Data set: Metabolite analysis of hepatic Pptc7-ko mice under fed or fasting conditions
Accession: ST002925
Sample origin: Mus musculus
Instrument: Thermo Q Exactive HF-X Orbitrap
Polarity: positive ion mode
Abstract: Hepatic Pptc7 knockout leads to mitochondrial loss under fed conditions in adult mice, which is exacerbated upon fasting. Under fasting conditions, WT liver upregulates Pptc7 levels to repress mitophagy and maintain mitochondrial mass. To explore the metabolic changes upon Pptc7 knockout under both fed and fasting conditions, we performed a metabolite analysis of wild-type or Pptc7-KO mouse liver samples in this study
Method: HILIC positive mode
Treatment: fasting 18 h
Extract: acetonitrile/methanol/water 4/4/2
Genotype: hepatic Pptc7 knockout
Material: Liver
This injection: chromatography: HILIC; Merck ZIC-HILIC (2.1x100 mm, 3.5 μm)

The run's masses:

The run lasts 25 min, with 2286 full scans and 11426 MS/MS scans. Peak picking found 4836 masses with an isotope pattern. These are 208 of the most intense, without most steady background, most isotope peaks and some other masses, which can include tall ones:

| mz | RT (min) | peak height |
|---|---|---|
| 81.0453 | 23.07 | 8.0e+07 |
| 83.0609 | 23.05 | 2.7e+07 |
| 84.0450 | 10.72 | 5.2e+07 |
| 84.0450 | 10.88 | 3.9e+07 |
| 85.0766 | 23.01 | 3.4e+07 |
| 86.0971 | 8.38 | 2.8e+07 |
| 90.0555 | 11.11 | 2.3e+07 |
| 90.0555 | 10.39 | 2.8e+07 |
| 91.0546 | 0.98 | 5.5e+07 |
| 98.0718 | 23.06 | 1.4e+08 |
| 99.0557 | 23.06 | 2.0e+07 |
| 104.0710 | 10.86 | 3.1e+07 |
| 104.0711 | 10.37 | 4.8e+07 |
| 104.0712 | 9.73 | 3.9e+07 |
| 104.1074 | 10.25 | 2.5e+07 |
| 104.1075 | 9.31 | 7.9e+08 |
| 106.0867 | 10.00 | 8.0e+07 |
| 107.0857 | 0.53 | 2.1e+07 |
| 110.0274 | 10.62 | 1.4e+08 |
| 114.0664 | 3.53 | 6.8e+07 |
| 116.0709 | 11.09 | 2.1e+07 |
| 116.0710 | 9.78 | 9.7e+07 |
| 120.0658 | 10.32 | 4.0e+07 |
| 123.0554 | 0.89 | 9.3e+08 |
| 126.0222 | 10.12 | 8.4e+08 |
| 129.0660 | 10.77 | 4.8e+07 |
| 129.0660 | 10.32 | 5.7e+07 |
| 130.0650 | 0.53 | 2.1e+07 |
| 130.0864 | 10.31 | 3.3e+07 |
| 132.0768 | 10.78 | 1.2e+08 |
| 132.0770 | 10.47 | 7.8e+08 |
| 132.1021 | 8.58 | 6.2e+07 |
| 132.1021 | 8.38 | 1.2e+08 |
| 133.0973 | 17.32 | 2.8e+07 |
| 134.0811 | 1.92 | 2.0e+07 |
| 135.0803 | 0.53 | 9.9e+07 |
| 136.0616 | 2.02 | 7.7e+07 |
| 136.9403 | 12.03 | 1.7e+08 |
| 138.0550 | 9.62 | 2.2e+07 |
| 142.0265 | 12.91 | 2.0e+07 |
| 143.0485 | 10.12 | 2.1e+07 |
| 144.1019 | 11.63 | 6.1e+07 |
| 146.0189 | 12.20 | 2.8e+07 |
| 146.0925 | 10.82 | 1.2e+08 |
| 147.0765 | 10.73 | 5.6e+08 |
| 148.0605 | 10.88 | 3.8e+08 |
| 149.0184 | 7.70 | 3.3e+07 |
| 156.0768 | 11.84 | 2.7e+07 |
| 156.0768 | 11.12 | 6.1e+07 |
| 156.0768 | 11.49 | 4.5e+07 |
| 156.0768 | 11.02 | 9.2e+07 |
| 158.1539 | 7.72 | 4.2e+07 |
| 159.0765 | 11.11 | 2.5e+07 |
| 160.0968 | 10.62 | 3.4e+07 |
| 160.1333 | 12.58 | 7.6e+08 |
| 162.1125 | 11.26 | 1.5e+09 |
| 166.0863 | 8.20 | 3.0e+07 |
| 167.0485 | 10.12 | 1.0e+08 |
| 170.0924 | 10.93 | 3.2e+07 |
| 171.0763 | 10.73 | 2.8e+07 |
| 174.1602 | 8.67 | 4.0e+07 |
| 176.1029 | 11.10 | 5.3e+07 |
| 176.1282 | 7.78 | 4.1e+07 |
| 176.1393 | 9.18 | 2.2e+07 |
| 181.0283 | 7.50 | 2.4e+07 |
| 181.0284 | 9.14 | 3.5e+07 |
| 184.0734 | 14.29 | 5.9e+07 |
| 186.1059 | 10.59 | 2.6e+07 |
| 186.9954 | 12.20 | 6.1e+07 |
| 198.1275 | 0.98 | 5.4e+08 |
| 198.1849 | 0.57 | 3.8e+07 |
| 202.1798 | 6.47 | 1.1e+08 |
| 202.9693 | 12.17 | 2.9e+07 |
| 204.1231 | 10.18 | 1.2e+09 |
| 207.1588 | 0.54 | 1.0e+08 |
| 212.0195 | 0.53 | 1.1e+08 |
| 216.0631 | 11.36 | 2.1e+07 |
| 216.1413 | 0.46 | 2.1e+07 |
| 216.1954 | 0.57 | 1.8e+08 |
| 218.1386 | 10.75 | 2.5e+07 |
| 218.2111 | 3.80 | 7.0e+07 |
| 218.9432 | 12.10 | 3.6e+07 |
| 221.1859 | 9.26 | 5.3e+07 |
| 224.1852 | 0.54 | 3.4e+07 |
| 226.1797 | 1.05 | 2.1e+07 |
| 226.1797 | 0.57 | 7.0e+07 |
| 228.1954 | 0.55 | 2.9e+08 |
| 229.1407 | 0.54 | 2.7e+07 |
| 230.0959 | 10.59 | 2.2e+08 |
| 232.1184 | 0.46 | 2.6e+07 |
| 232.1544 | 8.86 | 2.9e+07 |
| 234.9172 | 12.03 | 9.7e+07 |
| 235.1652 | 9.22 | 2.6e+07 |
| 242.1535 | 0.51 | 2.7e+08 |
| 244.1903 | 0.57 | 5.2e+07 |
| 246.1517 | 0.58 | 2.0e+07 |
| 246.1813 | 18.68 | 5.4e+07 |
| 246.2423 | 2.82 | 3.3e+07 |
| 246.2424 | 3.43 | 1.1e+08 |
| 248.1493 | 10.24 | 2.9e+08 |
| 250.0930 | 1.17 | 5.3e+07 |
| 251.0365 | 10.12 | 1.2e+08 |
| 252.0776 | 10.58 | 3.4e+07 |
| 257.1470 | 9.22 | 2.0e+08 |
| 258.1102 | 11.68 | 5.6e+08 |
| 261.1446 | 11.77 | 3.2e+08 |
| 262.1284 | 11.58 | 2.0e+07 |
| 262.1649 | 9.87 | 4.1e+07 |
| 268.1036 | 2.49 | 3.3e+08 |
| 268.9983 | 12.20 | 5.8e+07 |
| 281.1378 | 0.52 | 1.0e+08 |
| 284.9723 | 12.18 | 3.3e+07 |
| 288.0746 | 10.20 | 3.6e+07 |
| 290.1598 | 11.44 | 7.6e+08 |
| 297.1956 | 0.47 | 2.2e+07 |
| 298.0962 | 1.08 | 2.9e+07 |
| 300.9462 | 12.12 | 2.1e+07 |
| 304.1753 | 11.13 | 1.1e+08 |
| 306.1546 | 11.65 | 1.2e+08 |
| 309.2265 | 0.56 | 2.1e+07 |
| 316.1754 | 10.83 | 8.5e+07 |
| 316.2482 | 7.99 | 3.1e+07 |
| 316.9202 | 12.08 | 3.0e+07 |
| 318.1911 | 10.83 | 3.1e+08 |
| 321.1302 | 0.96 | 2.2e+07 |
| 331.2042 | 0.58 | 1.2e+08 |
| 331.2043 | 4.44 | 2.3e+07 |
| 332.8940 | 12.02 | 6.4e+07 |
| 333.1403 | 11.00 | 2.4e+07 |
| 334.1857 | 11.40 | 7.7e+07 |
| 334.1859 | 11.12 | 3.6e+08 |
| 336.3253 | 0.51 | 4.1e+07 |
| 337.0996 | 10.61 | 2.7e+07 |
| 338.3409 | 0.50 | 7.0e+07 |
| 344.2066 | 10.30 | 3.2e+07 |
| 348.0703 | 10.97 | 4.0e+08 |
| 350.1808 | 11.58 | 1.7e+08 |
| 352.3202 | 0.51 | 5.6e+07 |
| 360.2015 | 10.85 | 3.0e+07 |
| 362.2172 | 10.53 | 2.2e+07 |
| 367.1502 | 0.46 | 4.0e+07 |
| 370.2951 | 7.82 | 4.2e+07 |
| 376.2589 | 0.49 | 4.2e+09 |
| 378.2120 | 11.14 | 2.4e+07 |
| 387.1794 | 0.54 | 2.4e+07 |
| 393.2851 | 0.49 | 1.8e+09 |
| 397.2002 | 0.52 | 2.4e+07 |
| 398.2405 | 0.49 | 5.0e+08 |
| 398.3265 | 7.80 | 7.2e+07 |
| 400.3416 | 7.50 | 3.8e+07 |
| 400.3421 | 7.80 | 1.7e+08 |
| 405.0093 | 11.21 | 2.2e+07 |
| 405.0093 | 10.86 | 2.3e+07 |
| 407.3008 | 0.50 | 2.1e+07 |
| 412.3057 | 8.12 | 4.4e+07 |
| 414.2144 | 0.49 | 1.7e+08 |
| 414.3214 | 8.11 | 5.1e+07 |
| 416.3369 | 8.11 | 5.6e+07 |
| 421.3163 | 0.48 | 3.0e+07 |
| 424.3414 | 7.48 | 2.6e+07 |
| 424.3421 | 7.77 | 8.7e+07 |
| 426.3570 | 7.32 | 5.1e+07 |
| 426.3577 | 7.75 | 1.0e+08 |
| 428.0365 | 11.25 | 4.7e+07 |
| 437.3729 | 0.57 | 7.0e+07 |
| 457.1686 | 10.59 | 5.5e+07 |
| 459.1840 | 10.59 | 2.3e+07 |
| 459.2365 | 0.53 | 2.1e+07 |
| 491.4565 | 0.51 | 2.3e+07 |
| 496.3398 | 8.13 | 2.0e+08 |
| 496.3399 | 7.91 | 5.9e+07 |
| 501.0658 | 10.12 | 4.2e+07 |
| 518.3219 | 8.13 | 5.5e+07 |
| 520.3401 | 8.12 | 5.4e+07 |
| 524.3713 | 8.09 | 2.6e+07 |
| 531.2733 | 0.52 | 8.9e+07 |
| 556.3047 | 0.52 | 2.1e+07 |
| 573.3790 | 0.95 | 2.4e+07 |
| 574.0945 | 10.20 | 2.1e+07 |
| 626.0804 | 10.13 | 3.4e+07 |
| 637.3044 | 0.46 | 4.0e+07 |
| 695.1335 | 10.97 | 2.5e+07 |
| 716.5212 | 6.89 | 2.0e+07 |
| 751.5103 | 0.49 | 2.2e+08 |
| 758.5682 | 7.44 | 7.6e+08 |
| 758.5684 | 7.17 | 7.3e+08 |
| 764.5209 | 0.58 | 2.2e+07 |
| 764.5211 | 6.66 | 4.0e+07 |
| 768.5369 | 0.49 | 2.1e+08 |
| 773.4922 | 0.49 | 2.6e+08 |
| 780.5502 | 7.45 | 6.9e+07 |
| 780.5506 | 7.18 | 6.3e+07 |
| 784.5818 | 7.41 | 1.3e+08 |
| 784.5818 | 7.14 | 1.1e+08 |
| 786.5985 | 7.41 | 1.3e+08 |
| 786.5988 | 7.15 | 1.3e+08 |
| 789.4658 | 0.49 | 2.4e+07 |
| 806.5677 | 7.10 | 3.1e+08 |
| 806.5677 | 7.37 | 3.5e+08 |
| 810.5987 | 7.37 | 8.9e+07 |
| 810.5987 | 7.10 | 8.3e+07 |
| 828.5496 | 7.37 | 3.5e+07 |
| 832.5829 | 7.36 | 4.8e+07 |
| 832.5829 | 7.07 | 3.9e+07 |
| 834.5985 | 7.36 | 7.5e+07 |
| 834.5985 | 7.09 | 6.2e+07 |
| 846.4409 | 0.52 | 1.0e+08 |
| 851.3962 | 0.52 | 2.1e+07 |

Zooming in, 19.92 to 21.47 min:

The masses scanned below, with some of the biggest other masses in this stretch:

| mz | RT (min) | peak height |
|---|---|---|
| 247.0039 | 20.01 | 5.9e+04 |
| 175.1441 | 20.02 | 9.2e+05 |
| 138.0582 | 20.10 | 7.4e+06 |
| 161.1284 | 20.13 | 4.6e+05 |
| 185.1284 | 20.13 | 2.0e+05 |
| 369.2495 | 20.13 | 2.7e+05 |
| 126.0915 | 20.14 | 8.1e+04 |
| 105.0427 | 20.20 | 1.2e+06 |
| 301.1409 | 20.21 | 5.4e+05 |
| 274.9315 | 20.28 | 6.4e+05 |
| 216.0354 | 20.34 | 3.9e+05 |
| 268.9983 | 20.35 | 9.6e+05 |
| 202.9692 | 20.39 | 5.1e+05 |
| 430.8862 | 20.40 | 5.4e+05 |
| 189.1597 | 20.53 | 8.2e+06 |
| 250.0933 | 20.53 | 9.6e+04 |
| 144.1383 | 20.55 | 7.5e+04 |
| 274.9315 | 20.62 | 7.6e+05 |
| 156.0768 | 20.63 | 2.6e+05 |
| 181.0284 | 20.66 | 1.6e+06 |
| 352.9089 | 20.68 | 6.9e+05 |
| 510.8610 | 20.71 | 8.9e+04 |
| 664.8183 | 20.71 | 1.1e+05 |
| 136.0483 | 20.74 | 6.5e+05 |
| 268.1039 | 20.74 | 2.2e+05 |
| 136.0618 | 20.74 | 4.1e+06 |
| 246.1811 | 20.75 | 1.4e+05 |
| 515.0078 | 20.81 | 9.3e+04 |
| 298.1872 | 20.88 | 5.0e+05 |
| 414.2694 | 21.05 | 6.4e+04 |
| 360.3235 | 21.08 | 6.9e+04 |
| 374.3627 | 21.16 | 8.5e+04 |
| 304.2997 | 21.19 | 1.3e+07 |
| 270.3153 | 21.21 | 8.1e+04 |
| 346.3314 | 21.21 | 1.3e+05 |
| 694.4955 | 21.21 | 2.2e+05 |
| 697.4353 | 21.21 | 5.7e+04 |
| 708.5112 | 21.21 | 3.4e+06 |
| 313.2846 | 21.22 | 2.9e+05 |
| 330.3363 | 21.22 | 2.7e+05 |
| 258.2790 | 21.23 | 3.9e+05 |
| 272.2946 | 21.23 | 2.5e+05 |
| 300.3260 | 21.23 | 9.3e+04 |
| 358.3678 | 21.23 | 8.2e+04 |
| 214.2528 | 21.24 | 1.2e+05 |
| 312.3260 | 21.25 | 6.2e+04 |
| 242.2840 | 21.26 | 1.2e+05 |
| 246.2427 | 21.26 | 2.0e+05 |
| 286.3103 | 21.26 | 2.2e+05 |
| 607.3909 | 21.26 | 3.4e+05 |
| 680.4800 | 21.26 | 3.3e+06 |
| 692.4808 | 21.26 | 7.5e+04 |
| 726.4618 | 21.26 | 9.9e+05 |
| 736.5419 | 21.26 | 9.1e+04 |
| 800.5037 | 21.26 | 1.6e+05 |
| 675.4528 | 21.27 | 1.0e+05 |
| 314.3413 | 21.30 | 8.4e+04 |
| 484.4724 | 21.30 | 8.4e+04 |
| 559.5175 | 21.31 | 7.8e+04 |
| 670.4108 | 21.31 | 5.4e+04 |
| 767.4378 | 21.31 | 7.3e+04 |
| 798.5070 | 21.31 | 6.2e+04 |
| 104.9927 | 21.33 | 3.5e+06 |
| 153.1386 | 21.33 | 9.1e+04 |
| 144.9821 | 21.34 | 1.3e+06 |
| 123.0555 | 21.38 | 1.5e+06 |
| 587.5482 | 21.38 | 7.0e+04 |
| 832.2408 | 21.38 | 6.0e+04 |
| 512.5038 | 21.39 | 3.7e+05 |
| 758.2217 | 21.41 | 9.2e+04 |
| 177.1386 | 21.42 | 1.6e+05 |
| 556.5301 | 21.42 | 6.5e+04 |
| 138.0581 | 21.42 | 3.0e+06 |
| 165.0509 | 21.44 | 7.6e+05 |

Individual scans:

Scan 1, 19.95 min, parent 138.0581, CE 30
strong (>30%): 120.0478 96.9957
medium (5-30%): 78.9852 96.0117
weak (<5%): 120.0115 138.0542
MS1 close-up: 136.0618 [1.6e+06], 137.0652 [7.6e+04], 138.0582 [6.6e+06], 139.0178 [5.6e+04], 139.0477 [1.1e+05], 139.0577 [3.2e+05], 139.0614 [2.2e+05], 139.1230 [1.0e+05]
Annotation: Neutral losses: H2O to 120.0478, C3H9N to 78.9852. No confident formula. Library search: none.

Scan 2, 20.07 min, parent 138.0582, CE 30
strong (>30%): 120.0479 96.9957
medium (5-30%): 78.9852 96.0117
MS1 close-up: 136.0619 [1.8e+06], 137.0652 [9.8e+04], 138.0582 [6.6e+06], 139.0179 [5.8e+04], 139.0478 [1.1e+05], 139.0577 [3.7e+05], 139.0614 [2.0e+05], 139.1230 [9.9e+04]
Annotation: Neutral losses: H2O to 120.0479, C3H9N to 78.9852. No confident formula. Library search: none.

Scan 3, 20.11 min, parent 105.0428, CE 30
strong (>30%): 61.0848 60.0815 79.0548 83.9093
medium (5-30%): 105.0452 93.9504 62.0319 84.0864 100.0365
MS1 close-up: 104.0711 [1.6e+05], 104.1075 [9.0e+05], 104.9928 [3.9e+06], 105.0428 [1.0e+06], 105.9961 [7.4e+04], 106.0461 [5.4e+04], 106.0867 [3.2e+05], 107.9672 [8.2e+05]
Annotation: No confident formula. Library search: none. The spectrum may be mixed.

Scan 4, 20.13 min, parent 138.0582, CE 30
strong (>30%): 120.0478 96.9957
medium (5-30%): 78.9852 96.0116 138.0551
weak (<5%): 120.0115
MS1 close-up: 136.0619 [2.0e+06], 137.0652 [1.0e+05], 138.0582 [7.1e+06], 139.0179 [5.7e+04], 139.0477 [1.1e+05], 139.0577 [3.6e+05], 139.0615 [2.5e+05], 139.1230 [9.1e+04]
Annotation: Neutral losses: H2O to 120.0478, C3H9N to 78.9852. No confident formula. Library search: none.

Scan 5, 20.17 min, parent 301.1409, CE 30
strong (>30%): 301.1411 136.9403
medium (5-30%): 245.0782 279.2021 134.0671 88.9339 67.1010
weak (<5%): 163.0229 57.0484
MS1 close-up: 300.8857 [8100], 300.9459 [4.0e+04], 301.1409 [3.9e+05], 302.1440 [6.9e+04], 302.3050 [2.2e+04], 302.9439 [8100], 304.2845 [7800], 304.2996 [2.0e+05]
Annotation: Ion formula probably C16H22NaO4+.

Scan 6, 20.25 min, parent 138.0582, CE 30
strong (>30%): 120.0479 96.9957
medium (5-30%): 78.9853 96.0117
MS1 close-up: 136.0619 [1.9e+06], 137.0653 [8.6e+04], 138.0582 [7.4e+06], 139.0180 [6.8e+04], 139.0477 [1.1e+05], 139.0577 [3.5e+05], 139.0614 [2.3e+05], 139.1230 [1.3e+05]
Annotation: Neutral losses: H2O to 120.0479, C3H9N to 78.9853. No confident formula. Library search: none.

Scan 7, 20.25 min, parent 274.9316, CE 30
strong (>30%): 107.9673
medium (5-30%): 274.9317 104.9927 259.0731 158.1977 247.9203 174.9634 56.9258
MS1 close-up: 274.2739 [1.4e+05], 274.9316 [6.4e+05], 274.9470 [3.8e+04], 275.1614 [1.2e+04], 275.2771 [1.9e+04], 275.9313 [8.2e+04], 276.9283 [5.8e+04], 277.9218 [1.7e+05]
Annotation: Reads as inorganic or metal-containing ion. A better scan would help confirm this. (p = 0.78)

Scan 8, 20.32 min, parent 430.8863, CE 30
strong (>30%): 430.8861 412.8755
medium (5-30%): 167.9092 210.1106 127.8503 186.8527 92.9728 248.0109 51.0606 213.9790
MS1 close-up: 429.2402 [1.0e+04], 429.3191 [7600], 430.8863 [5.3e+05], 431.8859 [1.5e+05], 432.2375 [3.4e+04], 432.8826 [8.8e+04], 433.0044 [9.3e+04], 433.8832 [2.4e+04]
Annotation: Reads as inorganic or metal-containing ion. (p = 0.65)

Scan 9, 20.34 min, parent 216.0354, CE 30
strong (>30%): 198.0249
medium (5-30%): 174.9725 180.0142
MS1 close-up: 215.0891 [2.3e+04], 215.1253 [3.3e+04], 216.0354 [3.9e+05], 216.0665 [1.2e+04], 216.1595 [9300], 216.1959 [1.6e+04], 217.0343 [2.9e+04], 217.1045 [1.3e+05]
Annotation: Neutral losses: H2O to 198.0249. Formula candidates: C5H14NO4S2+ 0.61. Top candidate: [M+H]+ of C5H13NO4S2. If C5H14NO4S2+: fragments: 198.0249 C5H12NO3S2+, 180.0142 C5H10NO2S2+. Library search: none.

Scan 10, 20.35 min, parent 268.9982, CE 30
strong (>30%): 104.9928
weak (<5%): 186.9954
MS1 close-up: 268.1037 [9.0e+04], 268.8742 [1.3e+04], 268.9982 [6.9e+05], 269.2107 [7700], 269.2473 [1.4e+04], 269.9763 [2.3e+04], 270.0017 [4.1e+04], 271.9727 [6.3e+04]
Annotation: Reads as salt cluster ion (C6H9O6Na4+). (p = 0.97)

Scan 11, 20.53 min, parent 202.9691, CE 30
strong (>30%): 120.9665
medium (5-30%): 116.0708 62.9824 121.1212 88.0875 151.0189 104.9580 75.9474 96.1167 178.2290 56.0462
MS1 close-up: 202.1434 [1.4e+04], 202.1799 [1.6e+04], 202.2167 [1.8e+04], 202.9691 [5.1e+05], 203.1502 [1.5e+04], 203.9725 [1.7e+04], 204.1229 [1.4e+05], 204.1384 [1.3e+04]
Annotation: Reads as salt cluster ion (C2H6O6PNa2+). (p = 0.95)

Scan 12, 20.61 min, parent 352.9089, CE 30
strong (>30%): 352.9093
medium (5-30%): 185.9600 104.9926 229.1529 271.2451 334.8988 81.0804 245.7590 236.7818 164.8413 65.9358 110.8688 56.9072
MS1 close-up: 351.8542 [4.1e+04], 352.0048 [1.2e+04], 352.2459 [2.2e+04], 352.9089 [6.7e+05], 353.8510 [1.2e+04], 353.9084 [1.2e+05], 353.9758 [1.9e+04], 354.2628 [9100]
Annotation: Reads as inorganic or metal-containing ion. (p = 0.65)

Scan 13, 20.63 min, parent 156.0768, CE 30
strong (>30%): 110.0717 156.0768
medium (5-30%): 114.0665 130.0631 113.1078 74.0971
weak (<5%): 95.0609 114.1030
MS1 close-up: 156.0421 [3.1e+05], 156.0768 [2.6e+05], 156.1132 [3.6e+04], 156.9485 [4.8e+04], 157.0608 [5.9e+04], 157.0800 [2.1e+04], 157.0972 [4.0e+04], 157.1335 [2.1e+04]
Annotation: Likely histidine, NC(Cc1c[nH]cn1)C(=O)O (C6H9N3O2, [M+H]+). (p = 0.88) The spectrum may be mixed.
Peak assignments: 156.0768: C6H10N3O2+ (precursor) | 114.0665: C4H8N3O+ (C2H2O lost) | 110.0717: C5H8N3+ histidine immonium | 95.0609: C5H7N2+ (CH3NO2 lost)
Chance of each structure for C6H9N3O2 [M+H]+: histidine, NC(Cc1c[nH]cn1)C(=O)O 88% | other 12%

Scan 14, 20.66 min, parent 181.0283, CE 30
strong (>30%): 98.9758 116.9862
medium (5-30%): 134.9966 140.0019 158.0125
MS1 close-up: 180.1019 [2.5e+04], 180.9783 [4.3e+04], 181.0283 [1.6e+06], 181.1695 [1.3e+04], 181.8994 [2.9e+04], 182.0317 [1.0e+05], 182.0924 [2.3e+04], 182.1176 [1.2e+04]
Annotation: Reads as calcium adduct ion (CaC6H9N2O2+). (p = 0.89)

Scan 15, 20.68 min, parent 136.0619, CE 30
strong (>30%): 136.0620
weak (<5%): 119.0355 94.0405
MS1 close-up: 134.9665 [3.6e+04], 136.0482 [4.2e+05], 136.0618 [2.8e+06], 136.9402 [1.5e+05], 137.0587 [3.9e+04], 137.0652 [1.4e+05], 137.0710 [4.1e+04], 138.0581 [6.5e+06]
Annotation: Ion formula C5H6N5+; adduct and structure open. (p = 1.00).
Peak assignments: 136.0620: C5H6N5+ (precursor) | 119.0355: C5H3N4+ (NH3 lost) | 94.0405: C4H4N3+ (CH2N2 lost)

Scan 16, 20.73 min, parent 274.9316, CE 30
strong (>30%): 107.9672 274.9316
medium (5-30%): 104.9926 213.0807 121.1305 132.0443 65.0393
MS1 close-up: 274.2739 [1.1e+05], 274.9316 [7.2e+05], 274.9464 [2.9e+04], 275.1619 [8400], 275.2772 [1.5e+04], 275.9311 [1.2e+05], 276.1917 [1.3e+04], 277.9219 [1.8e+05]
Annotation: Reads as inorganic or metal-containing ion. A better scan would help confirm this. (p = 0.78)

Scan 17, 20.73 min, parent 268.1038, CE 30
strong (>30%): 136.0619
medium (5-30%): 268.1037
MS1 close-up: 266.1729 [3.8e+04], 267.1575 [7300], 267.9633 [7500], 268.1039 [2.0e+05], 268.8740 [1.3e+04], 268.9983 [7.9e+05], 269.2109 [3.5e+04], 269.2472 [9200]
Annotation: Ion formula C10H14N5O4+; adduct and structure open. A better scan would help confirm this. (p = 0.97).
Peak assignments: 268.1037: C10H14N5O4+ (precursor) | 136.0619: C5H6N5+
Chance of each structure for C10H13N5O4 [M+H]+: 2-(hydroxymethyl)-5-(2-imino-1H-purin-9-yl)oxolane-3,4-diol, N=c1nc2c(c[nH]1)ncn2C1OC(CO)C(O)C1O 11% | Adenosine, Nc1ncnc2c1ncn2C1OC(CO)C(O)C1O 8% | 2-(6-aminopurin-9-yl)-5-methoxyoxolane-3,4-diol, COC1OC(n2cnc3c(N)ncnc32)C(O)C1O 6% | other 75%

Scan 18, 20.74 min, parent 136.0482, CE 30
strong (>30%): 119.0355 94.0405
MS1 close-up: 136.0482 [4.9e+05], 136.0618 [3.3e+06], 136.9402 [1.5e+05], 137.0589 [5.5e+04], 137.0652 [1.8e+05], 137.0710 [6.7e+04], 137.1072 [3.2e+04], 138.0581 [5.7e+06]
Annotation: Ion formula C4H7N3NaO+; adduct and structure open. This ion alone may not settle the call. The spectrum may be mixed.

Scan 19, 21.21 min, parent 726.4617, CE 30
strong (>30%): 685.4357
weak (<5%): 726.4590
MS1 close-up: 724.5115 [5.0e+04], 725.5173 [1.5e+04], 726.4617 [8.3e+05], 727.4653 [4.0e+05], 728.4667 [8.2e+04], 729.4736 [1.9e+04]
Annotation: Formula candidates: C35H68NO14+ 0.79. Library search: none.

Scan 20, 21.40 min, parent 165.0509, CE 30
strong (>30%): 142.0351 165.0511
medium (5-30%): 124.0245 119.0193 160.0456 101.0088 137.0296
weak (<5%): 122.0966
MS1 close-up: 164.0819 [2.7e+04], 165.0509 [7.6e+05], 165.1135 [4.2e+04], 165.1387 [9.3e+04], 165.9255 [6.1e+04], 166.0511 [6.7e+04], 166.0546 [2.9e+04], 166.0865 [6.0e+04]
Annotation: Reads as magnesium adduct ion (MgC6H9N2O2+). (p = 0.94)

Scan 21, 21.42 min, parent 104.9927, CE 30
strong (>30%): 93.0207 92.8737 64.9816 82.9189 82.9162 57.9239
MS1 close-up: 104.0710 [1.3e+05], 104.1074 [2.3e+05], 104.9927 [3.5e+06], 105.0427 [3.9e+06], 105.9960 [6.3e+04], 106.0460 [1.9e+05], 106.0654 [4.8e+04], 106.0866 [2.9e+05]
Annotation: Reads as inorganic or metal-containing ion. (p = 0.65) The spectrum may be mixed.

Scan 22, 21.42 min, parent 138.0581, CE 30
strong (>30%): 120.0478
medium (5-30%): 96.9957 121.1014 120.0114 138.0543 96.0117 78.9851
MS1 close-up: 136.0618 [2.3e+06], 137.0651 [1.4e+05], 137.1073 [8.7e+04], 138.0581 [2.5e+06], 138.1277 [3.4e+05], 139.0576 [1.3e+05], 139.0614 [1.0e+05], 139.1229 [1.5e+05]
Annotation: Neutral losses: H2O to 120.0478. Formula candidates: C4H12NO2S+ 0.60. Top candidate: [M+H]+ of C4H11NO2S. If C4H12NO2S+: assigned product ions: 120.0478 C4H10NOS+, 96.0117 CH6NO2S+, 78.9851 CH3O2S+. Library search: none.

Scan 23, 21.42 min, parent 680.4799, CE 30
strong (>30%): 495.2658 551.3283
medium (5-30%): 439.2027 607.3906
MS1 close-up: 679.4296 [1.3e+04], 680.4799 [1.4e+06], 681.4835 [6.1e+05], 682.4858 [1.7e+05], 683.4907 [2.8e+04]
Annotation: [M+NH4]+ of C42H63O4P; a weak lead is Tris(2,4-di-tert-butylphenyl)phosphate, CC(C)(C)c1ccc(OP(=O)(Oc2ccc(C(C)(C)C)cc2C(C)(C)C)Oc2ccc(C(C)(C)C)cc2C(C)(C)C)c(C(C)(C)C)c1 or something close to it. (p = 0.63). Class: Organic phosphoric acids and derivatives.
Peak assignments: 607.3906: C38H56O4P+ (C4H11N lost) | 551.3283: C34H48O4P+ | 495.2658: C30H40O4P+ | 439.2027: C26H32O4P+
Chance of each structure for C42H63O4P [M+NH4]+: Tris(2,4-di-tert-butylphenyl)phosphate, CC(C)(C)c1ccc(OP(=O)(Oc2ccc(C(C)(C)C)cc2C(C)(C)C)Oc2ccc(C(C)(C)C)cc2C(C)(C)C)c(C(C)(C)C)c1 32% | other 68%

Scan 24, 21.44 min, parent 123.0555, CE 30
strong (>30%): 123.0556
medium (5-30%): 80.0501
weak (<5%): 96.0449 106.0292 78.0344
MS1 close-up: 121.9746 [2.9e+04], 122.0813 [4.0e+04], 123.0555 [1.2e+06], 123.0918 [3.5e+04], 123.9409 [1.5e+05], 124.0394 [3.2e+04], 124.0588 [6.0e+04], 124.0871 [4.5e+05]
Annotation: Likely Nicotinamide, NC(=O)c1cccnc1 (C6H6N2O, [M+H]+). (p = 0.73).
Peak assignments: 123.0556: C6H7N2O+ (precursor) | 106.0292: C6H4NO+ (NH3 lost) | 96.0449: C5H6NO+ (HCN lost) | 80.0501: C5H6N+ (HNCO lost) | 78.0344: C5H4N+ (CH3NO lost)
Chance of each structure for C6H6N2O [M+H]+: Nicotinamide, NC(=O)c1cccnc1 73% | other 27%

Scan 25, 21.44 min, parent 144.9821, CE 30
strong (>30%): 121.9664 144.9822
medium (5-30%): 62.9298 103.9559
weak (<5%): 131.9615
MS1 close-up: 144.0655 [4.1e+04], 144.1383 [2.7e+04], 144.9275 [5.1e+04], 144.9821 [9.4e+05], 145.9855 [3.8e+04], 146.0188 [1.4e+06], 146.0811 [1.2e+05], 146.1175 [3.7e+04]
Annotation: Reads as inorganic or metal-containing ion. (p = 0.80)

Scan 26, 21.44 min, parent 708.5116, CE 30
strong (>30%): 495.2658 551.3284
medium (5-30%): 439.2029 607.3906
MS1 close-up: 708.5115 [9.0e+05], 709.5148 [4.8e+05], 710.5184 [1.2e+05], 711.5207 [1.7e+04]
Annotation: Formula candidates: C44H71NO4P+ 0.13. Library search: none.

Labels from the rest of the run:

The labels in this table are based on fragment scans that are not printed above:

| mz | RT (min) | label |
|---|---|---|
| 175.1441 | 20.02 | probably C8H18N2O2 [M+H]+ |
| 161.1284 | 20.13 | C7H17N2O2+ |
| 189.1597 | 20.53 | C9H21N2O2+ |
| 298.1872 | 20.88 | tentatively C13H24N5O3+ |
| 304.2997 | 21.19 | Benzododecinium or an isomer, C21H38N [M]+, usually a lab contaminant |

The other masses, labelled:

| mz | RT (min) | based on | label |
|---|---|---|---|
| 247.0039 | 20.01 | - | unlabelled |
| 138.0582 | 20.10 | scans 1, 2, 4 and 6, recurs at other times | unlabelled (perhaps background, or a peak's tail) |
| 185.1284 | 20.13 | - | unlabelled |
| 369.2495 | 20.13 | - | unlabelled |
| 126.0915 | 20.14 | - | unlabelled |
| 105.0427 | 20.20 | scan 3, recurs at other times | unlabelled (perhaps background, or a peak's tail) |
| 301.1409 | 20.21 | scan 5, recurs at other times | tentatively C16H22NaO4+ (perhaps background, or a peak's tail) |
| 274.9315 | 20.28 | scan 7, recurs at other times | probably an inorganic or metal-containing ion (perhaps background, or a peak's tail) |
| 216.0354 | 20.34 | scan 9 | unlabelled |
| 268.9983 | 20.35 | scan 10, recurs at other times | probably a salt cluster ion (perhaps background, or a peak's tail) |
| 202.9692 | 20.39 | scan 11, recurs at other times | probably a salt cluster ion (perhaps background, or a peak's tail) |
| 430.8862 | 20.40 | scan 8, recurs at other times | probably an inorganic or metal-containing ion (perhaps background, or a peak's tail) |
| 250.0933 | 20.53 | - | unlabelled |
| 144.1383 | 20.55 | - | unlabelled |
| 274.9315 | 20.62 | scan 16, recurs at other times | probably an inorganic or metal-containing ion (perhaps background, or a peak's tail) |
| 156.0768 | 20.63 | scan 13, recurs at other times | likely histidine, C6H9N3O2 [M+H]+ (the spectrum may be mixed) (perhaps background, or a peak's tail) |
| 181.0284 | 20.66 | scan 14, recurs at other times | probably a calcium adduct ion (perhaps background, or a peak's tail) |
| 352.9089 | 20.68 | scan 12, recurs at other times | probably an inorganic or metal-containing ion (perhaps background, or a peak's tail) |
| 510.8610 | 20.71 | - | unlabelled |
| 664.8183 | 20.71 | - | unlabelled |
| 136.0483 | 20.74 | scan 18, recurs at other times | probably C4H7N3NaO+ (the spectrum may be mixed) (perhaps background, or a peak's tail) |
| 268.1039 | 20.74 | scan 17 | probably C10H14N5O4+ |
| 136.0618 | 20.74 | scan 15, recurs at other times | C5H6N5+ (perhaps background, or a peak's tail) |
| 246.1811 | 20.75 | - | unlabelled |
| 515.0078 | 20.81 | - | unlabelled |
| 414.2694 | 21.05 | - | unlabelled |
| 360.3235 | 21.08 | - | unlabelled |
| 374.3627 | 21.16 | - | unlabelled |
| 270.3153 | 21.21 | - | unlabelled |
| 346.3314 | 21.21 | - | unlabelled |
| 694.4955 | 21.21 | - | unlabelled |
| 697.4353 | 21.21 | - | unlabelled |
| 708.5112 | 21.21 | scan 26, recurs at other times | unlabelled (perhaps background, or a peak's tail) |
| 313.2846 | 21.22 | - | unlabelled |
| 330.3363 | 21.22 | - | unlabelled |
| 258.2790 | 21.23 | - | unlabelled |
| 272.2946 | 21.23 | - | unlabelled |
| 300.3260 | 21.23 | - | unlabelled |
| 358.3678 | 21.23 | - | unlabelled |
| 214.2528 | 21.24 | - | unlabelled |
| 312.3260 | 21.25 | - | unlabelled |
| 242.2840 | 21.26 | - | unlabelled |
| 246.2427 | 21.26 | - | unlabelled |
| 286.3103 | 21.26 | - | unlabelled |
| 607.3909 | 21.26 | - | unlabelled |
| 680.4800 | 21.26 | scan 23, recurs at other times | tentatively Tris(2,4-di-tert-butylphenyl)phosphate or an isomer, C42H63O4P [M+NH4]+, usually a lab contaminant (perhaps background, or a peak's tail) |
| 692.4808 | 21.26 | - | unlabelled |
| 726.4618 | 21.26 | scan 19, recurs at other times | unlabelled (perhaps background, or a peak's tail) |
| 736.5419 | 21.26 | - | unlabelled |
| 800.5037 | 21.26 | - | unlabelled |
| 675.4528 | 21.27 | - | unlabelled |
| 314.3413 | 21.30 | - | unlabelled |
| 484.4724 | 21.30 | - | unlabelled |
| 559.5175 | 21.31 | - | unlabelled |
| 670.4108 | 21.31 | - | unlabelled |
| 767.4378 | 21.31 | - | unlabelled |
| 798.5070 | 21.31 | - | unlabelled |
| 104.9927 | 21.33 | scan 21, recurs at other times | probably an inorganic or metal-containing ion (perhaps background, or a peak's tail) |
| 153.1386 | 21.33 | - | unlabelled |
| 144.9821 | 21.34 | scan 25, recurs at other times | probably an inorganic or metal-containing ion (perhaps background, or a peak's tail) |
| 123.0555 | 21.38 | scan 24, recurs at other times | likely Nicotinamide, C6H6N2O [M+H]+ (perhaps background, or a peak's tail) |
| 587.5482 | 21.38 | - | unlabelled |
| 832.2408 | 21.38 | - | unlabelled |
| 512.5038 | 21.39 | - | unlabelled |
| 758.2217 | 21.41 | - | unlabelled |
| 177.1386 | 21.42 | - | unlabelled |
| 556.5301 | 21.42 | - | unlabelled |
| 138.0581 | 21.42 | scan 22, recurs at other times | unlabelled (perhaps background, or a peak's tail) |
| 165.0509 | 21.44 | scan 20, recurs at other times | probably a magnesium adduct ion (perhaps background, or a peak's tail) |